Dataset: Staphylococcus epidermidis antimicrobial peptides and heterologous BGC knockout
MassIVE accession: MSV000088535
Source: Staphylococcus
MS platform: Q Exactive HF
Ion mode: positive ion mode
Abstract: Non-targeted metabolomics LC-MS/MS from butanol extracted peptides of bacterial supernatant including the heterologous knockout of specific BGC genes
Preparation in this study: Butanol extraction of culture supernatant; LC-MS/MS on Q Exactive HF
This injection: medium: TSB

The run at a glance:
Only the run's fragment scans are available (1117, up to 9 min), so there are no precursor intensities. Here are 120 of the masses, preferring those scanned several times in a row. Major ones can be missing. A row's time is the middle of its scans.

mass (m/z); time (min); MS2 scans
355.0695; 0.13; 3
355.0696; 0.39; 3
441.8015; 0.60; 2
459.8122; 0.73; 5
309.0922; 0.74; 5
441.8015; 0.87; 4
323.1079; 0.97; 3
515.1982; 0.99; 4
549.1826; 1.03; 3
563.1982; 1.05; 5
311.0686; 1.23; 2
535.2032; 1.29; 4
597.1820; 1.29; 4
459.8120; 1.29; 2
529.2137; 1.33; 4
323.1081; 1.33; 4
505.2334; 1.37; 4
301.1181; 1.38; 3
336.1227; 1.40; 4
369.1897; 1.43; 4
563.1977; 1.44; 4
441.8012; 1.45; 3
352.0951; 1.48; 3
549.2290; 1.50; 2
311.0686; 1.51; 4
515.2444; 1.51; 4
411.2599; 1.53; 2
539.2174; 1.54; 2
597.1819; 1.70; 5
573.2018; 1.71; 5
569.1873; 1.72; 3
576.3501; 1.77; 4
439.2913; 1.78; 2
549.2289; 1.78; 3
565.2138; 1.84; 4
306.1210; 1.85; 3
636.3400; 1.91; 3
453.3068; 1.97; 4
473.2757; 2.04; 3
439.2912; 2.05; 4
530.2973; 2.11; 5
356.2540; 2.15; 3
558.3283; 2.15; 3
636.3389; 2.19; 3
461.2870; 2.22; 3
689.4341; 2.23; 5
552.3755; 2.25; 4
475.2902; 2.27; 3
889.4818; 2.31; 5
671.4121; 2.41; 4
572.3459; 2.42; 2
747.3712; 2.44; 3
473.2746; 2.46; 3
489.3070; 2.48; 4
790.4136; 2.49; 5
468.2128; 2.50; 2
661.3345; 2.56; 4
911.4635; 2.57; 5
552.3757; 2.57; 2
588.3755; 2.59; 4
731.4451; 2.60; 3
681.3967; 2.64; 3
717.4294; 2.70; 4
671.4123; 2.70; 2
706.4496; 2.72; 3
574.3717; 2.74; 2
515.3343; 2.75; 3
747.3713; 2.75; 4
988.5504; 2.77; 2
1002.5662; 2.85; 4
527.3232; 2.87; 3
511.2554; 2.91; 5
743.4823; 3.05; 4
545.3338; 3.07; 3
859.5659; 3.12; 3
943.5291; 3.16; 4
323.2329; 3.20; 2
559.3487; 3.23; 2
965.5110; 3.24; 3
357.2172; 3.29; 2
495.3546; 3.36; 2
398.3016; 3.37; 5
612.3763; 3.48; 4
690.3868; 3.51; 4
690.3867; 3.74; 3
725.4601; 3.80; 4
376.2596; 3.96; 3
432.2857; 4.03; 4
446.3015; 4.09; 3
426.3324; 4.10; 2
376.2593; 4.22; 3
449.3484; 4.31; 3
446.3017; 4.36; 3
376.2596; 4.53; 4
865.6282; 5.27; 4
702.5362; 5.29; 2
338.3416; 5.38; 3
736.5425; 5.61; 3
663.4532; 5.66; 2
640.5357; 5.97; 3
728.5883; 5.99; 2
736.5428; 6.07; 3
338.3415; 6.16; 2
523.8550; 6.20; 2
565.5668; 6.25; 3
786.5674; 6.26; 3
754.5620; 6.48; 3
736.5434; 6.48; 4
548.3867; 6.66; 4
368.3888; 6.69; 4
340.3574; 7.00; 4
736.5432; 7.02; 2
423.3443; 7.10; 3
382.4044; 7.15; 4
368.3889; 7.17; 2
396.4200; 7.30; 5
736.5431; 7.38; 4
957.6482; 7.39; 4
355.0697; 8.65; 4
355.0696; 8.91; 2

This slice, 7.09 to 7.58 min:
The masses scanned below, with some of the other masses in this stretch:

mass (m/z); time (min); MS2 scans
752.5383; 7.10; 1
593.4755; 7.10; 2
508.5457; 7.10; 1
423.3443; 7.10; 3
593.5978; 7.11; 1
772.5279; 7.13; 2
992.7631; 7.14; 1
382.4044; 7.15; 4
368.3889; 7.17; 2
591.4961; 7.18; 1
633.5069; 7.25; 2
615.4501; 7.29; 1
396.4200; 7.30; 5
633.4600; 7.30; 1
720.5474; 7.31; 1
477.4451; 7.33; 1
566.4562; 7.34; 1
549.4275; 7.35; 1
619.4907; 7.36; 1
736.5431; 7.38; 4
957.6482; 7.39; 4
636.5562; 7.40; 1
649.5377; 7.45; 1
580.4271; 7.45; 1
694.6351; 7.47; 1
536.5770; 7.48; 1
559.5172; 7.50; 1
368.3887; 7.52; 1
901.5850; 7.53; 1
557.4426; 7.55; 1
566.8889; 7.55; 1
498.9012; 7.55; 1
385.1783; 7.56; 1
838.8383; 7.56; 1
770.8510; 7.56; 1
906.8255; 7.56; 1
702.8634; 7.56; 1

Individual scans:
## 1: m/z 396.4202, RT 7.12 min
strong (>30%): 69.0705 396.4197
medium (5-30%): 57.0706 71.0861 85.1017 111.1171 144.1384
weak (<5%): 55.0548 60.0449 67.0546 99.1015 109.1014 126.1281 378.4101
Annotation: Composition C26H54NO+; not identified further. Estimated probability 0.99.
Peak formulas, by exact mass: 396.4197: precursor | 378.4101: C26H52N+ | 144.1384: C8H18NO+ | 126.1281: C8H16N+ | 111.1171: C8H15+ | 109.1014: C8H13+ | 85.1017: C6H13+ | 71.0861: C5H11+ | 69.0705: C5H9+ | 67.0546: C5H7+ | 60.0449: C2H6NO+ | 57.0706: C4H9+ | 55.0548: C4H7+

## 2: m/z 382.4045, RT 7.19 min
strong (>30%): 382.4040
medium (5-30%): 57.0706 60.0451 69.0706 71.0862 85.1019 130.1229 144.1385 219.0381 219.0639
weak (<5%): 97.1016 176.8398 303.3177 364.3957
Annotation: Ion C25H52NO+, likely [M+H]+ of C25H51NO; structure open. Estimated probability 0.85.
Peak formulas, by exact mass: 382.4040: precursor | 364.3957: C25H50N+ | 144.1385: C8H18NO+ | 130.1229: C7H16NO+ | 97.1016: C7H13+ | 85.1019: C6H13+ | 71.0862: C5H11+ | 69.0706: C5H9+ | 60.0451: C2H6NO+ | 57.0706: C4H9+

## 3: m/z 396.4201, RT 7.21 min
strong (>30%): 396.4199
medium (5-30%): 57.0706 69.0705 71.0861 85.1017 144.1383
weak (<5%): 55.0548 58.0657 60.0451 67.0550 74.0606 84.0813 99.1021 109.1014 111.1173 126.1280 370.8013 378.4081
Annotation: Composition C26H54NO+; not identified further. Estimated probability 0.99.
Peak formulas, by exact mass: 396.4199: precursor | 144.1383: C8H18NO+ | 126.1280: C8H16N+ | 111.1173: C8H15+ | 109.1014: C8H13+ | 85.1017: C6H13+ | 84.0813: C5H10N+ | 74.0606: C3H8NO+ | 71.0861: C5H11+ | 69.0705: C5H9+ | 67.0550: C5H7+ | 60.0451: C2H6NO+ | 58.0657: C3H8N+ | 57.0706: C4H9+ | 55.0548: C4H7+

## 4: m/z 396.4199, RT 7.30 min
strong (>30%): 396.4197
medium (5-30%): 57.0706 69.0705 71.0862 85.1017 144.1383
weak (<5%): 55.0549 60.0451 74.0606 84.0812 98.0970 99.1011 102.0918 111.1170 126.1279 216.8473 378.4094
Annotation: Composition C26H54NO+; not identified further. Estimated probability 0.99.
Peak formulas, by exact mass: 396.4197: precursor | 378.4094: C26H52N+ | 144.1383: C8H18NO+ | 126.1279: C8H16N+ | 111.1170: C8H15+ | 102.0918: C5H12NO+ | 98.0970: C6H12N+ | 85.1017: C6H13+ | 84.0812: C5H10N+ | 74.0606: C3H8NO+ | 71.0862: C5H11+ | 69.0705: C5H9+ | 60.0451: C2H6NO+ | 57.0706: C4H9+ | 55.0549: C4H7+

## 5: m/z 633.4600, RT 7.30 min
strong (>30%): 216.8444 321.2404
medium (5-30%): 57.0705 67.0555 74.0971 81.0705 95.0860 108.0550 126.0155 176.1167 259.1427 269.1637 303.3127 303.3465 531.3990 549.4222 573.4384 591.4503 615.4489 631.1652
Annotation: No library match. Formula: undetermined. Precursor loses C2H2O to 591.4503. Small ions: 95.0860 C7H11+, 81.0705 C6H9+, 74.0971 C4H12N+, 57.0705 C4H9+.

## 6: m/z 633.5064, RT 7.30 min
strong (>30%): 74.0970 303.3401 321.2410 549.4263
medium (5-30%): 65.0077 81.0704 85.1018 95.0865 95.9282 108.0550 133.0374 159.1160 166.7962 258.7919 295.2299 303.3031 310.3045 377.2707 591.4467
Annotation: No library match. Formula: undetermined. Small ions: 85.1018 C6H13+, 81.0704 C6H9+, 74.0970 C4H12N+.

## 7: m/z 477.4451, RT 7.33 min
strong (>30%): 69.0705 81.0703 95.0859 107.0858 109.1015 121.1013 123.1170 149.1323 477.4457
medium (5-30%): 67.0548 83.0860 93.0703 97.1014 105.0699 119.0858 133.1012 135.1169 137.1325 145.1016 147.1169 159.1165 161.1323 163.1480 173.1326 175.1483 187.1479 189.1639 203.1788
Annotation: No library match. Formula candidates: C35H57+, score 0.74. Under C35H57+: assigned ions: 189.1639 C14H21+, 187.1479 C14H19+, 175.1483 C13H19+, 173.1326 C13H17+, 163.1480 C12H19+, 161.1323 C12H17+, 159.1165 C12H15+, 149.1323 C11H17+, 147.1169 C11H15+, 145.1016 C11H13+, 137.1325 C10H17+, 135.1169 C10H15+, 133.1012 C10H13+, 123.1170 C9H15+, 121.1013 C9H13+, 119.0858 C9H11+, 109.1015 C8H13+, 107.0858 C8H11+, 105.0699 C8H9+, 97.1014 C7H13+, 95.0859 C7H11+, 93.0703 C7H9+, 83.0860 C6H11+, 81.0703 C6H9+, 69.0705 C5H9+, 67.0548 C5H7+.

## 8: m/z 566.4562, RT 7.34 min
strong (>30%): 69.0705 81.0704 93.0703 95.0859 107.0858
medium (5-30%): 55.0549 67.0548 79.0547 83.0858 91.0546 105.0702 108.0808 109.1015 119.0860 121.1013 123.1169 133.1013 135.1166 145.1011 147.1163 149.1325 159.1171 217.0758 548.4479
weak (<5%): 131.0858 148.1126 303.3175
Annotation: Tentative composition C37H60NO3+. Estimated probability 0.81.
Peak formulas, by exact mass: 548.4479: C37H58NO2+ | 159.1171: C12H15+ | 149.1325: C11H17+ | 148.1126: C10H14N+ | 147.1163: C11H15+ | 145.1011: C11H13+ | 135.1166: C10H15+ | 133.1013: C10H13+ | 131.0858: C10H11+ | 123.1169: C9H15+ | 121.1013: C9H13+ | 119.0860: C9H11+ | 109.1015: C8H13+ | 108.0808: C7H10N+ | 107.0858: C8H11+ | 105.0702: C8H9+ | 95.0859: C7H11+ | 93.0703: C7H9+ | 91.0546: C7H7+ | 83.0858: C6H11+ | 81.0704: C6H9+ | 79.0547: C6H7+ | 69.0705: C5H9+ | 67.0548: C5H7+ | 55.0549: C4H7+

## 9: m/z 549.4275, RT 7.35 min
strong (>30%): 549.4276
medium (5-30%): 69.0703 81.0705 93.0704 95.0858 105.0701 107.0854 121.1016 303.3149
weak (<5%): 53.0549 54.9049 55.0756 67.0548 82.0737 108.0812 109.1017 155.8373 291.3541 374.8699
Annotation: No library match. Formula candidates: C35H58NaO3+, score 0.14; C32H57N2O5+, score 0.10. Small ions: 121.1016 C9H13+, 109.1017 C8H13+, 108.0812 C7H10N+, 107.0854 C8H11+, 105.0701 C8H9+, 95.0858 C7H11+, 93.0704 C7H9+, 81.0705 C6H9+, 69.0703 C5H9+, 67.0548 C5H7+.

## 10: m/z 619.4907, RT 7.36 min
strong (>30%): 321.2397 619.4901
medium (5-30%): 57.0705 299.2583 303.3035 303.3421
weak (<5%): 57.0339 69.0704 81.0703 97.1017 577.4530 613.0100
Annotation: Tentative composition C36H68NaO6+.

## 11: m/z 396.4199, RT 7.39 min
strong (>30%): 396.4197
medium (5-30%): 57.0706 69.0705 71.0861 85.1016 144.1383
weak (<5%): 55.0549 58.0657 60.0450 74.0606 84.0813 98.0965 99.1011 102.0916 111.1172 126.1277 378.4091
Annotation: Composition C26H54NO+; not identified further. Estimated probability 0.99.
Peak formulas, by exact mass: 396.4197: precursor | 144.1383: C8H18NO+ | 126.1277: C8H16N+ | 111.1172: C8H15+ | 102.0916: C5H12NO+ | 98.0965: C6H12N+ | 85.1016: C6H13+ | 84.0813: C5H10N+ | 74.0606: C3H8NO+ | 71.0861: C5H11+ | 69.0705: C5H9+ | 60.0450: C2H6NO+ | 58.0657: C3H8N+ | 57.0706: C4H9+ | 55.0549: C4H7+

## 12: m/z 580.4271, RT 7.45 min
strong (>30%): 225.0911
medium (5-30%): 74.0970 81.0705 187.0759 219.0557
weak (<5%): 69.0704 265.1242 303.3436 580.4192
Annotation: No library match. Formula: undetermined. Small ions: 81.0705 C6H9+, 74.0970 C4H12N+.

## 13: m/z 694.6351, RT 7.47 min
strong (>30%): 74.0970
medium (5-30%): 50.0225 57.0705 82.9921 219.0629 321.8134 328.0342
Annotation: Tentative composition C43H84NO5+. Estimated probability 0.67.
Peak formulas, by exact mass: 57.0705: C4H9+

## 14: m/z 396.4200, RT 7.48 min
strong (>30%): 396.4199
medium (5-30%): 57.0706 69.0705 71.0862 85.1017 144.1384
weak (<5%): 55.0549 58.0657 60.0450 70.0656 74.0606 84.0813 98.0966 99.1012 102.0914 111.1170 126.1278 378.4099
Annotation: Composition C26H54NO+; not identified further. Estimated probability 0.99.
Peak formulas, by exact mass: 396.4199: precursor | 378.4099: C26H52N+ | 144.1384: C8H18NO+ | 126.1278: C8H16N+ | 111.1170: C8H15+ | 102.0914: C5H12NO+ | 98.0966: C6H12N+ | 85.1017: C6H13+ | 84.0813: C5H10N+ | 74.0606: C3H8NO+ | 71.0862: C5H11+ | 70.0656: C4H8N+ | 69.0705: C5H9+ | 60.0450: C2H6NO+ | 58.0657: C3H8N+ | 57.0706: C4H9+ | 55.0549: C4H7+

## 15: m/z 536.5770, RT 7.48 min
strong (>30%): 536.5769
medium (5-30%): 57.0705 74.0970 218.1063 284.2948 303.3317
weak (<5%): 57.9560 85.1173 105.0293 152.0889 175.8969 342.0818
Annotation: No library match. Formula: undetermined. Small ions: 74.0970 C4H12N+, 57.0705 C4H9+.

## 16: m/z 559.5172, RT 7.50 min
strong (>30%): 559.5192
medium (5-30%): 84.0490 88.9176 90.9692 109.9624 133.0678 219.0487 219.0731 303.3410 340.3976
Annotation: Composition C34H68N2NaO2+; not identified further. Another ion of the same compound would help confirm this.

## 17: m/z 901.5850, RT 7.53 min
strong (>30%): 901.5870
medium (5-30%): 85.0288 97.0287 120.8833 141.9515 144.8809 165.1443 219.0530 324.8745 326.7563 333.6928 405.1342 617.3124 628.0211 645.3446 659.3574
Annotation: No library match. Formula: undetermined. Small ions: 97.0287 C5H5O2+, 85.0288 C4H5O2+.

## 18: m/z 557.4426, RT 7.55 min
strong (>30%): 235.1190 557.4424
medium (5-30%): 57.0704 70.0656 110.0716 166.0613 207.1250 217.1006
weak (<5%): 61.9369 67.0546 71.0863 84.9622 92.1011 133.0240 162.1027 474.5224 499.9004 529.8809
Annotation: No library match. Formula candidates: C33H57N4O3+, score 0.12. Small ions: 162.1027 C9H12N3+, 110.0716 C5H8N3+, 70.0656 C4H8N+, 57.0704 C4H9+. Commonly read as 110.0716 (histidine immonium), though other structures fit.

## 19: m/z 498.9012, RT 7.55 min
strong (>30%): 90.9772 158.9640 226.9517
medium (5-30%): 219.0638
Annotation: Reads as salt cluster ion. Estimated probability 0.96.

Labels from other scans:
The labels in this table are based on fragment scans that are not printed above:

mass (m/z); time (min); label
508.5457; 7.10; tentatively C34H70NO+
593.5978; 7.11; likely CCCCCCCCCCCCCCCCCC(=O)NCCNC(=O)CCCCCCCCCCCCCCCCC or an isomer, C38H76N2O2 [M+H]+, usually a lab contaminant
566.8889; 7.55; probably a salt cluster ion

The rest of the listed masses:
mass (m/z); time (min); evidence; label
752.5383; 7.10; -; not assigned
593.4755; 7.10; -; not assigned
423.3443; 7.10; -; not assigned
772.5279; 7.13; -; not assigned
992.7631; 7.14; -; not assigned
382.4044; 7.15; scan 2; probably C25H51NO [M+H]+
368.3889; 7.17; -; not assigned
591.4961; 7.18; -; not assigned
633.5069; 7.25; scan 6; not assigned
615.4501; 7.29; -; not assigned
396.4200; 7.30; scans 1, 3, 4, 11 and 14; C26H54NO+
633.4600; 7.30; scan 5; not assigned
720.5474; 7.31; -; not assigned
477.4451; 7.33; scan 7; not assigned
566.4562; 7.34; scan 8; tentatively C37H60NO3+
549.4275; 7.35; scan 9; not assigned
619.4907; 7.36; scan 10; tentatively C36H68NaO6+
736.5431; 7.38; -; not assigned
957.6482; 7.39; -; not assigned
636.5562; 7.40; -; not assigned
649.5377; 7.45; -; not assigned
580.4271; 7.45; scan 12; not assigned
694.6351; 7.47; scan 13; tentatively C43H84NO5+
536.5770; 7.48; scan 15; not assigned
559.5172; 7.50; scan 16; probably C34H68N2NaO2+
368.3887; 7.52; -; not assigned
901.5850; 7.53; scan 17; not assigned
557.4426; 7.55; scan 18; not assigned
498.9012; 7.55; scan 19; probably a salt cluster ion
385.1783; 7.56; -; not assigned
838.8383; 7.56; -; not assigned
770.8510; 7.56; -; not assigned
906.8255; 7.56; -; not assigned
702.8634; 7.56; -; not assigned